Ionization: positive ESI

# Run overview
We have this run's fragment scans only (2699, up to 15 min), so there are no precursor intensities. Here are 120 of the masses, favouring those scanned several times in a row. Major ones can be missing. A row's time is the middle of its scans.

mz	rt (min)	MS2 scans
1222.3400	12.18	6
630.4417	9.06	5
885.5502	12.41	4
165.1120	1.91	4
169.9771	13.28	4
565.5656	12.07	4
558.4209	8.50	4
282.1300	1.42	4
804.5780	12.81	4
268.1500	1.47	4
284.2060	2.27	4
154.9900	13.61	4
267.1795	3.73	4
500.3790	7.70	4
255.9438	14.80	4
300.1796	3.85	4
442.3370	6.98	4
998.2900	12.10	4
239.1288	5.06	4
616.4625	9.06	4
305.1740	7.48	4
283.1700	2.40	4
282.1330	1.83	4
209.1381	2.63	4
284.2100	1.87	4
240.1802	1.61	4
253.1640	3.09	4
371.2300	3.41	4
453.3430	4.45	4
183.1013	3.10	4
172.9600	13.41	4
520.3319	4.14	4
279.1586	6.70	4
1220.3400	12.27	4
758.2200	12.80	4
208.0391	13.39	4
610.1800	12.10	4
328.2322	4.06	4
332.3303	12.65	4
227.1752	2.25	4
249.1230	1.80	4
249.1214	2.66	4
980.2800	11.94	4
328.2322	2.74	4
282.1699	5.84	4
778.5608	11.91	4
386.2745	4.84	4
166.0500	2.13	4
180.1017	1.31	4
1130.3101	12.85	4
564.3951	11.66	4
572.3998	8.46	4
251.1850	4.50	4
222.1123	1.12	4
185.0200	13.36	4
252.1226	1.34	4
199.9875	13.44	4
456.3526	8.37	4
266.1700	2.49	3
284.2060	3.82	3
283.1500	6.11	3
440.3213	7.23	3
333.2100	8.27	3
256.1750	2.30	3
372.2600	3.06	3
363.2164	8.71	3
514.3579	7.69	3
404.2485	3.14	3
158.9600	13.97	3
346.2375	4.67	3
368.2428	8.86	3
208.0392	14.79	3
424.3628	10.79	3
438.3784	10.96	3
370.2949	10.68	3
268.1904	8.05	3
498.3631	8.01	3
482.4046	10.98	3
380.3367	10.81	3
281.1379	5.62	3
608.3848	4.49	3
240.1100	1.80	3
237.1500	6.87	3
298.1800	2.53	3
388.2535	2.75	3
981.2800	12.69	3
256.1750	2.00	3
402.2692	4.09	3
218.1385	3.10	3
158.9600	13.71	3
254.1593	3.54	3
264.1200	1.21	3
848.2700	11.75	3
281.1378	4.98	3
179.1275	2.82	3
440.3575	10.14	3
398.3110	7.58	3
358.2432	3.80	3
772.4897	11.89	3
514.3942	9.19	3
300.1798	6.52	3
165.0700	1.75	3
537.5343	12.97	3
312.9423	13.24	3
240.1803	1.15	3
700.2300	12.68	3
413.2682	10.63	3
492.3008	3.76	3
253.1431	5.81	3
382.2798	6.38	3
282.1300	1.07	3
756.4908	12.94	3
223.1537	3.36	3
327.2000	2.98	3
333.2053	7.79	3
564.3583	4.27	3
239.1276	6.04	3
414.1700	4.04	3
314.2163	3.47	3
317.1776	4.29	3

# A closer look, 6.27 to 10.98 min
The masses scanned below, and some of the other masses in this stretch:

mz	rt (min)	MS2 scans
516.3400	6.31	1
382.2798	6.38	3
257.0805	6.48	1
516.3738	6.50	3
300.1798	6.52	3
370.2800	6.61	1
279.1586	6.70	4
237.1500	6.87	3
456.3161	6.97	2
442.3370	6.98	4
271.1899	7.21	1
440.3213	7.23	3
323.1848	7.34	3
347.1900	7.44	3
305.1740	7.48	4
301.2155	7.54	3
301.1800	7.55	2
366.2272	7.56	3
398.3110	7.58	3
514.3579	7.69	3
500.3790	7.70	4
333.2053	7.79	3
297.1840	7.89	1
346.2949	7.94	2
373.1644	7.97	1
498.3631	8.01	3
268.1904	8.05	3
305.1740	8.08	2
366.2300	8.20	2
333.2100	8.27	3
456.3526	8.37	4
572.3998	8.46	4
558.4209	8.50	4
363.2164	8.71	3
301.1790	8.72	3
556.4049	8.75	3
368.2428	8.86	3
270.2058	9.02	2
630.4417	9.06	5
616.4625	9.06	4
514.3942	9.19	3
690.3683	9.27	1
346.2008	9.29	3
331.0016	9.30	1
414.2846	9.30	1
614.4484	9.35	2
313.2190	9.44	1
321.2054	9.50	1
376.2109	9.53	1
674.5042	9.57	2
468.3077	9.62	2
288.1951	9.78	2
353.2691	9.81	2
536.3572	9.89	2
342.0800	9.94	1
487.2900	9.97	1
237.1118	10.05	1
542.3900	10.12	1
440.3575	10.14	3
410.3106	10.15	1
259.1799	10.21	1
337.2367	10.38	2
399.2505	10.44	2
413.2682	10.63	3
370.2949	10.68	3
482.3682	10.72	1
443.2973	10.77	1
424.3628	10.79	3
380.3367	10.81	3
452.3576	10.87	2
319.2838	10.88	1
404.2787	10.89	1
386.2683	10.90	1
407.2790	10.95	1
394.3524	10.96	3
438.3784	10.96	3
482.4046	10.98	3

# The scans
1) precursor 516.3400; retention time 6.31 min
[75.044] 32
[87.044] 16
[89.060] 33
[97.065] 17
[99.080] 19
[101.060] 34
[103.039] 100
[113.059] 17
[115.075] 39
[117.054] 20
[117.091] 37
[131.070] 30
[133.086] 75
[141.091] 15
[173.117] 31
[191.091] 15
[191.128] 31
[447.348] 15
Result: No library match. No confident formula. By mass alone: 173.117 C9H17O3+, 131.070 C6H11O3+, 117.091 C6H13O2+, 117.054 C5H9O3+, 115.075 C6H11O2+, 113.059 C6H9O2+, 103.039 C4H7O3+, 101.060 C5H9O2+, 99.080 C6H11O+, 97.065 C6H9O+, 89.060 C4H9O2+, 87.044 C4H7O2+, 75.044 C3H7O2+. Possible markers: 89.060 (polyethylene glycol unit).

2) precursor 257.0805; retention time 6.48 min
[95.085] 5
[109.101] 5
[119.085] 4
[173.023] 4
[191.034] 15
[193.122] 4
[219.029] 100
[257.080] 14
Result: Best ion formula, uncertain: C15H13O4+. Some main peaks are unassigned, so the spectrum may be mixed.

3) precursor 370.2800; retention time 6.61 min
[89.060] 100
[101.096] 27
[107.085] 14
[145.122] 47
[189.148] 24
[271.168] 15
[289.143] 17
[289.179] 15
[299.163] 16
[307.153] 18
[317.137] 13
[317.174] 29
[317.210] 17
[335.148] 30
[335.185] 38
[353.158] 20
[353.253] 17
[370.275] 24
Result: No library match. No confident formula. Neutral losses: NH3 to 353.253. By mass alone: 145.122 C8H17O2+, 107.085 C8H11+, 101.096 C6H13O+, 89.060 C4H9O2+. Possible markers: 89.060 (polyethylene glycol unit).

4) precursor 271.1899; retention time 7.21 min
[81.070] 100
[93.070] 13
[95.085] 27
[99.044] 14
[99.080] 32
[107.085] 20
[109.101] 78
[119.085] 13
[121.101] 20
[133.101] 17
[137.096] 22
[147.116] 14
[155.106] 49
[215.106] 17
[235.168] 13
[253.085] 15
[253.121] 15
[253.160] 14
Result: C15H27O4+; most likely C15H26O4 as [M+H]+. No structure assigned. (p = 0.83).
Peaks: 81.070 C6H9+; 93.070 C7H9+; 95.085 C7H11+; 99.044 C5H7O2+; 99.080 C6H11O+; 107.085 C8H11+; 109.101 C8H13+; 119.085 C9H11+; 137.096 C9H13O+; 147.116 C11H15+; 155.106 C9H15O2+; 235.168 C15H23O2+ loss of 2 H2O

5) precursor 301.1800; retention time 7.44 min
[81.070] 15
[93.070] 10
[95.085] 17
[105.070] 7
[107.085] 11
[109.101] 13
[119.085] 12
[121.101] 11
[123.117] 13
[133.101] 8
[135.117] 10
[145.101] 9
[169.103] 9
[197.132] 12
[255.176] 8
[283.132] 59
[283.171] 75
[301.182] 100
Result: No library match. No confident formula. By mass alone: 135.117 C10H15+, 123.117 C9H15+, 119.085 C9H11+, 109.101 C8H13+, 107.085 C8H11+, 105.070 C8H9+, 95.085 C7H11+, 93.070 C7H9+, 81.070 C6H9+.

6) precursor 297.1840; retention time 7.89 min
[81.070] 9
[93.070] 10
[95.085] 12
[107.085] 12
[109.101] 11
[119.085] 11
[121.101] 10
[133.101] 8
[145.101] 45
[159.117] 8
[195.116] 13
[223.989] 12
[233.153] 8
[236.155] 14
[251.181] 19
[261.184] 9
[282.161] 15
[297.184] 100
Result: Composition C20H25O2+; not identified further. This scan alone may not settle the call. (p = 0.96).
Peaks: 81.070 C6H9+; 93.070 C7H9+; 95.085 C7H11+; 107.085 C8H11+; 109.101 C8H13+; 119.085 C9H11+; 195.116 C15H15+; 233.153 C15H21O2+ loss of C5H4; 236.155 C18H20+•; 282.161 C19H22O2+•; 297.184 precursor

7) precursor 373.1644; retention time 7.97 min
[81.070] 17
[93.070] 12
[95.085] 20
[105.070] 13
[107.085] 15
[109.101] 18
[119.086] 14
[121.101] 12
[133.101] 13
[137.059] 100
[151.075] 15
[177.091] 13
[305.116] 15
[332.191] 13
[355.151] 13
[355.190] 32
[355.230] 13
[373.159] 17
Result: Likely arctigenin, COc1cc(CC2C(=O)OCC2Cc2ccc(OC)c(OC)c2)ccc1O or a close isomer (C21H24O6, [M+H]+). (p = 0.90).
Structure candidates for C21H24O6 [M+H]+, most likely first: arctigenin, COc1cc(CC2C(=O)OCC2Cc2ccc(OC)c(OC)c2)ccc1O (0.15); something else (0.85)
Peaks: 81.070 C6H9+; 93.070 C7H9+; 95.085 C7H11+; 105.070 C8H9+; 107.085 C8H11+; 109.101 C8H13+; 119.086 C9H11+; 137.059 C8H9O2+; 151.075 C9H11O2+; 177.091 C11H13O2+; 305.116 C20H17O3+

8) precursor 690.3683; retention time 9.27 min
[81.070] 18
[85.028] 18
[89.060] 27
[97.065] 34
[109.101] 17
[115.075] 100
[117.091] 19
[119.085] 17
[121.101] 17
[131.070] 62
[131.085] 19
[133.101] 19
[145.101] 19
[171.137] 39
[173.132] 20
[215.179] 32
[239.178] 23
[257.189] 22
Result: Best ion formula, uncertain: C33H56NO14+.
Peaks: 81.070 C6H9+; 85.028 C4H5O2+; 89.060 C4H9O2+; 97.065 C6H9O+; 109.101 C8H13+; 115.075 C6H11O2+; 117.091 C6H13O2+; 119.085 C9H11+; 131.070 C6H11O3+; 131.085 C10H11+; 171.137 C10H19O2+; 173.132 C13H17+; 215.179 C16H23+; 239.178 C18H23+; 257.189 C18H25O+

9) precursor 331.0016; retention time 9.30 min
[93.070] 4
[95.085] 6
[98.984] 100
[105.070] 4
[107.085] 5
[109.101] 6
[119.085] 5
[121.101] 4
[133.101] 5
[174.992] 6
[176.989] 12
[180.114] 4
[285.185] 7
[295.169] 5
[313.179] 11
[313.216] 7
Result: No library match. No confident formula. By mass alone: 109.101 C8H13+, 107.085 C8H11+, 95.085 C7H11+.

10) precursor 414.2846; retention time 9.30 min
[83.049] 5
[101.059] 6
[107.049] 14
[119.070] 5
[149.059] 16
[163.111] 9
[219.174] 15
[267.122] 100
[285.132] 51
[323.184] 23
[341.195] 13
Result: Composition C22H40NO6+; not identified further. Some main peaks are unassigned, so the spectrum may be mixed.

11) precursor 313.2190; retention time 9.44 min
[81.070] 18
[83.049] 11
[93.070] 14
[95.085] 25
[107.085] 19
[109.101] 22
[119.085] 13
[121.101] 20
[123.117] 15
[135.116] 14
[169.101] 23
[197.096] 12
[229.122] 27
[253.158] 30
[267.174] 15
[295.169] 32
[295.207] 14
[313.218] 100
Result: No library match. No confident formula. Neutral losses: H2O to 295.207. By mass alone: 135.116 C10H15+, 123.117 C9H15+, 109.101 C8H13+, 107.085 C8H11+, 95.085 C7H11+, 93.070 C7H9+, 83.049 C5H7O+, 81.070 C6H9+.

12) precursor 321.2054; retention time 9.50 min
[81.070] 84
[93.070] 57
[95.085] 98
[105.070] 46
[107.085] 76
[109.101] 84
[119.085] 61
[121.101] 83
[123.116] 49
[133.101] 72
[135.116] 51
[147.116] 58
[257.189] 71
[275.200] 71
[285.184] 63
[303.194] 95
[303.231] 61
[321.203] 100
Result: Composition C19H29O4+; not identified further. This scan alone may not settle the call. (p = 0.98).
Peaks: 81.070 C6H9+; 93.070 C7H9+; 95.085 C7H11+; 105.070 C8H9+; 107.085 C8H11+; 109.101 C8H13+; 119.085 C9H11+; 123.116 C9H15+; 135.116 C10H15+; 147.116 C11H15+; 257.189 C18H25O+ loss of CH2O2 + H2O; 275.200 C18H27O2+ loss of CH2O2; 285.184 C19H25O2+ loss of 2 H2O; 303.194 C19H27O3+ loss of H2O; 321.203 precursor

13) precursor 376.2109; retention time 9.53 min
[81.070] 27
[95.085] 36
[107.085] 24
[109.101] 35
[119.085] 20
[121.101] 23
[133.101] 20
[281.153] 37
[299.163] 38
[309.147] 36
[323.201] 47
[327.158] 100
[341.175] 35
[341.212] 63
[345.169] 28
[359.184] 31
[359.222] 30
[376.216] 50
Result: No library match. No confident formula. Neutral losses: NH3 to 359.184, CH5N to 345.169, H2O + NH3 to 341.175. By mass alone: 119.085 C9H11+, 109.101 C8H13+, 107.085 C8H11+, 95.085 C7H11+, 81.070 C6H9+.

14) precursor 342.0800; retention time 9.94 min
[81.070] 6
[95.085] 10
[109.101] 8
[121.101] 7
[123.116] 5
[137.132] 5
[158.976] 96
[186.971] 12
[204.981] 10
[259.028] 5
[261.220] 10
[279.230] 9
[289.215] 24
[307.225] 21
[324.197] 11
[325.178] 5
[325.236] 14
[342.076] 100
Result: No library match. No confident formula. By mass alone: 137.132 C10H17+, 123.116 C9H15+, 109.101 C8H13+, 95.085 C7H11+, 81.070 C6H9+.

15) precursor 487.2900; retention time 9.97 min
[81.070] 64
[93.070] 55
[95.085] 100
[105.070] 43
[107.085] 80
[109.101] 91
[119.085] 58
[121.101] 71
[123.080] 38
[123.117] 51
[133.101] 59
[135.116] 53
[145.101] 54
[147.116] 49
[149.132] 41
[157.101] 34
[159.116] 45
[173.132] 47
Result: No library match. Candidate ion formulas, none certain: C25H43O9+, score 0.78. Under C25H43O9+: assigned product ions: 173.132 C13H17+, 157.101 C12H13+, 149.132 C11H17+, 147.116 C11H15+, 135.116 C10H15+, 123.117 C9H15+, 123.080 C8H11O+, 119.085 C9H11+, 109.101 C8H13+, 107.085 C8H11+, 105.070 C8H9+, 95.085 C7H11+, 93.070 C7H9+, 81.070 C6H9+.

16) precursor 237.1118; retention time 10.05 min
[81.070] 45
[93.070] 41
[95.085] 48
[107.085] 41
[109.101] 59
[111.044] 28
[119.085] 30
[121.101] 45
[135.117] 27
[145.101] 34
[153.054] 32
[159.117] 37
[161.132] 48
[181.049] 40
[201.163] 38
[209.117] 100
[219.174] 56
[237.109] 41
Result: Composition C13H17O4+; not identified further. This scan alone may not settle the call. (p = 0.97).
Peaks: 81.070 C6H9+; 93.070 C7H9+; 95.085 C7H11+; 107.085 C8H11+; 109.101 C8H13+; 111.044 C6H7O2+; 119.085 C9H11+; 135.117 C10H15+; 153.054 C8H9O3+ loss of C5H8O; 181.049 C9H9O4+ loss of C4H8; 209.117 C12H17O3+ loss of CO

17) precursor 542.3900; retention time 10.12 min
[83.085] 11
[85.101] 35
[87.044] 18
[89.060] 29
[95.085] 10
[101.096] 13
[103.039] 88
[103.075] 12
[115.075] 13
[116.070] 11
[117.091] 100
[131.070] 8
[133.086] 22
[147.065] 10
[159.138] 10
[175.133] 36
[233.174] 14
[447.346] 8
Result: [M+NH4]+ of C26H52O10; a weak lead is CCCCCCCCCCOCCOCCOCCOCCOCCOCCOCCOCC(=O)O or something close to it. (p = 0.53).
Peaks: 83.085 C6H11+; 85.101 C6H13+; 87.044 C4H7O2+; 89.060 C4H9O2+; 95.085 C7H11+; 101.096 C6H13O+; 103.039 C4H7O3+; 103.075 C5H11O2+; 115.075 C6H11O2+; 117.091 C6H13O2+; 131.070 C6H11O3+; 147.065 C6H11O4+; 159.138 C9H19O2+; 175.133 C9H19O3+; 233.174 C12H25O4+

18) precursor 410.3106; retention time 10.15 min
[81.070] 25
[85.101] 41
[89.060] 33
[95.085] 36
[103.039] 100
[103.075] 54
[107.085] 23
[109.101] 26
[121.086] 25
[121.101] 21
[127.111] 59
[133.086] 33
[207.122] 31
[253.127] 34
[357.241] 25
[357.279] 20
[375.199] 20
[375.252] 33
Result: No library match. Candidate ion formulas, none certain: C20H44NO7+, score 0.52. The first would be C20H40O7 as [M+NH4]+. Under C20H44NO7+: fragments: 253.127 C10H21O7+, 207.122 C9H19O5+, 127.111 C8H15O+, 109.101 C8H13+, 107.085 C8H11+, 103.075 C5H11O2+, 103.039 C4H7O3+, 95.085 C7H11+, 89.060 C4H9O2+, 85.101 C6H13+, 81.070 C6H9+.

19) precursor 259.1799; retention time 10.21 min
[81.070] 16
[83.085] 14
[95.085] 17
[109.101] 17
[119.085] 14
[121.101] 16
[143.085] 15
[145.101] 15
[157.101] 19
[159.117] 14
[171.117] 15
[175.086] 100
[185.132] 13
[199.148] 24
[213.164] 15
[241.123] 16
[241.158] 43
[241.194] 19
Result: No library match. No confident formula. By mass alone: 171.117 C13H15+, 157.101 C12H13+, 143.085 C11H11+, 119.085 C9H11+, 109.101 C8H13+, 95.085 C7H11+, 83.085 C6H11+, 81.070 C6H9+.

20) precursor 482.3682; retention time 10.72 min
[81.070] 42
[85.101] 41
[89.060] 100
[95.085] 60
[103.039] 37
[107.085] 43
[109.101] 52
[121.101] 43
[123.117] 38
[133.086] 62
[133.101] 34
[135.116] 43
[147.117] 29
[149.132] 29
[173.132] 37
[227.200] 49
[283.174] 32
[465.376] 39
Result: Best ion formula, uncertain: C24H52NO8+. This scan alone may not settle the call. (p = 0.71).
Structure candidates for C24H48O8 [M+NH4]+, most likely first: CCCCCCCCCCCC(=O)OCCOCCOCCOCCOCCOCCO (0.42); something else (0.58)
Peaks: 81.070 C6H9+; 85.101 C6H13+; 89.060 C4H9O2+; 95.085 C7H11+; 103.039 C4H7O3+; 107.085 C8H11+; 109.101 C8H13+; 123.117 C9H15+; 135.116 C10H15+; 147.117 C11H15+; 149.132 C11H17+; 173.132 C13H17+; 227.200 C14H27O2+; 283.174 C12H27O7+

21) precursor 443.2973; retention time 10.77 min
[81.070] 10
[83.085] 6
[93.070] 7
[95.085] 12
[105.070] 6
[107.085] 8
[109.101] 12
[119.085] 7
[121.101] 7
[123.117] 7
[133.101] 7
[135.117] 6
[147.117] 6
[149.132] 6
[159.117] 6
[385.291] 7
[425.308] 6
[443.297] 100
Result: C22H44NaO7+; most likely C22H44O7 as [M+Na]+. No structure assigned. This ion alone may not settle the call. (p = 0.77).
Peaks: 81.070 C6H9+; 83.085 C6H11+; 93.070 C7H9+; 95.085 C7H11+; 105.070 C8H9+; 107.085 C8H11+; 109.101 C8H13+; 119.085 C9H11+; 123.117 C9H15+; 135.117 C10H15+; 147.117 C11H15+; 149.132 C11H17+; 385.291 C20H42NaO5+ loss of C2H2O2; 443.297 precursor

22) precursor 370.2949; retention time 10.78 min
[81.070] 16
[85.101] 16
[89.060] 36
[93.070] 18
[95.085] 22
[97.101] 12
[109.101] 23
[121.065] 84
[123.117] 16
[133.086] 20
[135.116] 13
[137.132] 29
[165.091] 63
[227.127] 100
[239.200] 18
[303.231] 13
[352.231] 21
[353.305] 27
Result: C21H40NO4+; most likely C21H36O4 as [M+NH4]+. No structure assigned. (p = 0.92).
Peaks: 81.070 C6H9+; 85.101 C6H13+; 93.070 C7H9+; 95.085 C7H11+; 97.101 C7H13+; 109.101 C8H13+; 121.065 C8H9O+; 123.117 C9H15+; 135.116 C10H15+; 137.132 C10H17+; 165.091 C10H13O2+; 227.127 C12H19O4+; 239.200 C15H27O2+; 303.231 C20H31O2+

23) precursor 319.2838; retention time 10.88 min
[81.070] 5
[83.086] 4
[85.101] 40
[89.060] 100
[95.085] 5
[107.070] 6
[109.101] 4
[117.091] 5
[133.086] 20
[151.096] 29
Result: Formula C18H38O4, ion [M+H]+. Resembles Triethylene Glycol Monododecyl Ether (CCCCCCCCCCCCOCCOCCOCCO) but not peak for peak; possibly an isomer. Branching and double-bond position are not determined by this spectrum.
Peaks: 85.101 C6H13+; 107.070 C4H11O3+; 151.096 C6H15O4+

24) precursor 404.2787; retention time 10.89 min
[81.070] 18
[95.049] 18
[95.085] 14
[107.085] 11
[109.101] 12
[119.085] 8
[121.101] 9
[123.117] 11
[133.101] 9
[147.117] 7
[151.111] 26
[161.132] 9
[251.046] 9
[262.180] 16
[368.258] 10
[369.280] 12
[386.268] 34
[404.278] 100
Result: Composition C24H38NO4+; not identified further. (p = 0.99).
Peaks: 81.070 C6H9+; 95.049 C6H7O+; 95.085 C7H11+; 107.085 C8H11+; 109.101 C8H13+; 119.085 C9H11+; 123.117 C9H15+; 147.117 C11H15+; 151.111 C10H15O+; 161.132 C12H17+; 262.180 C16H24NO2+; 368.258 C24H34NO2+ loss of 2 H2O; 386.268 C24H36NO3+ loss of H2O; 404.278 precursor

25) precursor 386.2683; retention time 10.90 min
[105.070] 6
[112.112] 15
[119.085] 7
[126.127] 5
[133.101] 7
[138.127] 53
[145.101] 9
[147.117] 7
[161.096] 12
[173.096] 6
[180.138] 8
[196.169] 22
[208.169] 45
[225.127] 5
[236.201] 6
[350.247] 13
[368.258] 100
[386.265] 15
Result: Composition C24H36NO3+; not identified further. (p = 1.00).
Peaks: 105.070 C8H9+; 112.112 C7H14N+; 119.085 C9H11+; 126.127 C8H16N+; 138.127 C9H16N+; 147.117 C11H15+; 161.096 C11H13O+; 173.096 C12H13O+; 180.138 C11H18NO+; 196.169 C12H22NO+; 208.169 C13H22NO+; 225.127 C16H17O+; 236.201 C15H26NO+; 350.247 C24H32NO+ loss of 2 H2O; 368.258 C24H34NO2+ loss of H2O; 386.265 precursor

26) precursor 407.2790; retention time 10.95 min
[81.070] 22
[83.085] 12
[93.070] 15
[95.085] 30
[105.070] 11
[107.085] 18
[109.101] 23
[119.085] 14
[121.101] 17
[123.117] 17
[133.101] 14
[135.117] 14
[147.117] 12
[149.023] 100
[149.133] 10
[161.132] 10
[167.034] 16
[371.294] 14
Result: Composition C24H39O5+; not identified further. (p = 1.00).
Peaks: 81.070 C6H9+; 83.085 C6H11+; 93.070 C7H9+; 95.085 C7H11+; 105.070 C8H9+; 107.085 C8H11+; 109.101 C8H13+; 119.085 C9H11+; 123.117 C9H15+; 135.117 C10H15+; 147.117 C11H15+; 149.023 C8H5O3+; 149.133 C11H17+; 161.132 C12H17+; 167.034 C8H7O4+

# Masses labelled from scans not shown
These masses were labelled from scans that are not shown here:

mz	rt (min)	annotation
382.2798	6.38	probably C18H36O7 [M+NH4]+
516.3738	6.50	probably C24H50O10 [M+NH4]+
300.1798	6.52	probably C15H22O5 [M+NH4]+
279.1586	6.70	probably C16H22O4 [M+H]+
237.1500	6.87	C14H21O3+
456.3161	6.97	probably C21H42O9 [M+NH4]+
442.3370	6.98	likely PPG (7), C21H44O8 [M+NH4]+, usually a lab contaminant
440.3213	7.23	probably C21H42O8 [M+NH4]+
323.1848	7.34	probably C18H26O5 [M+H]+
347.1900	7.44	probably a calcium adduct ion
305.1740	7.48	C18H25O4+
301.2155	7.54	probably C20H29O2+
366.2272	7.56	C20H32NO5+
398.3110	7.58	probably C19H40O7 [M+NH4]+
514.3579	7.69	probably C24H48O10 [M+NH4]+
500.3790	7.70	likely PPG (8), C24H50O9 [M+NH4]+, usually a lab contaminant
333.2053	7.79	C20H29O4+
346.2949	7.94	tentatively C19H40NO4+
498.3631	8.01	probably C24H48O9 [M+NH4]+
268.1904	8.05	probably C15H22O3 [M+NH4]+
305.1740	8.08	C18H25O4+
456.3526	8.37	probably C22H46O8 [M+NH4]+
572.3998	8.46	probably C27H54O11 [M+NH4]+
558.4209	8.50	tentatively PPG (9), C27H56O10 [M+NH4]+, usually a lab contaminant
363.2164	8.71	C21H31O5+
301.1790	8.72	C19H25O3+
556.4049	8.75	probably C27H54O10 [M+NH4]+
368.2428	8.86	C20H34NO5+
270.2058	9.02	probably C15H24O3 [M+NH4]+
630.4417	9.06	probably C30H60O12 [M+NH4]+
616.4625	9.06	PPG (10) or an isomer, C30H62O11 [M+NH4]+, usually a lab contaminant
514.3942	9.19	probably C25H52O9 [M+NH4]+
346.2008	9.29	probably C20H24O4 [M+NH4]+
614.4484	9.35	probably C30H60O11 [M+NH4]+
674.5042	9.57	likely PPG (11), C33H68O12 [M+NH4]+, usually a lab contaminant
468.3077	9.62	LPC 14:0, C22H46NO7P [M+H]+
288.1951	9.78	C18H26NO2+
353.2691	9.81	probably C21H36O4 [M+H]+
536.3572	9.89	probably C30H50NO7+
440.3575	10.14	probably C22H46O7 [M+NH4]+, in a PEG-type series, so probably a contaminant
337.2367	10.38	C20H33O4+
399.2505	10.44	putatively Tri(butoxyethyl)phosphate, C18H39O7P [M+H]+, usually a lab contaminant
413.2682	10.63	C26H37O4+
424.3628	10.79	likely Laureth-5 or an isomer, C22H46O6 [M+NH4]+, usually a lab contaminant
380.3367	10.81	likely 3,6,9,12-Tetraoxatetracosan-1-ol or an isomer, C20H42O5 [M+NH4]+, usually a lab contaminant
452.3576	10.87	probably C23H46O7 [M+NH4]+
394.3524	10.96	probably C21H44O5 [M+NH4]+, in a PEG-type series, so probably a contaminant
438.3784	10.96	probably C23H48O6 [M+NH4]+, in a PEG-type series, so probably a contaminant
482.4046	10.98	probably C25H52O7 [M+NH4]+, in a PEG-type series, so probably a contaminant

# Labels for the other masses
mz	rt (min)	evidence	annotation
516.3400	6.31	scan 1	unassigned
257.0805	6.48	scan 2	tentatively C15H13O4+ (the spectrum may be mixed)
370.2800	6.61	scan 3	unassigned
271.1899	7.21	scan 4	probably C15H26O4 [M+H]+
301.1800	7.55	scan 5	unassigned
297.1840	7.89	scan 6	probably C20H25O2+
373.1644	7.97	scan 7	likely arctigenin or an isomer, C21H24O6 [M+H]+
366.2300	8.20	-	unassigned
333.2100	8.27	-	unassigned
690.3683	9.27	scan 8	tentatively C33H56NO14+
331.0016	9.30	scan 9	unassigned
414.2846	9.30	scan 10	probably C22H40NO6+ (the spectrum may be mixed)
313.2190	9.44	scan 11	unassigned
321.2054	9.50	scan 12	probably C19H29O4+
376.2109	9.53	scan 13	unassigned
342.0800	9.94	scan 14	unassigned
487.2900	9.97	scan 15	unassigned
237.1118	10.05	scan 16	probably C13H17O4+
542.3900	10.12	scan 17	tentatively CCCCCCCCCCOCCOCCOCCOCCOCCOCCOCCOCC(=O)O or an isomer, C26H52O10 [M+NH4]+, usually a lab contaminant
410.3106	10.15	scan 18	unassigned
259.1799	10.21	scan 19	unassigned
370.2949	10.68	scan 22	probably C21H36O4 [M+NH4]+, in a PEG-type series, so probably a contaminant
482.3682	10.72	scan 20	tentatively C24H52NO8+
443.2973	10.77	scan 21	probably C22H44O7 [M+Na]+
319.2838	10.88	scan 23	tentatively Triethylene Glycol Monododecyl Ether or an isomer, C18H38O4 [M+H]+, usually a lab contaminant
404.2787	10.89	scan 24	C24H38NO4+
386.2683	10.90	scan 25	C24H36NO3+
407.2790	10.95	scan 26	C24H39O5+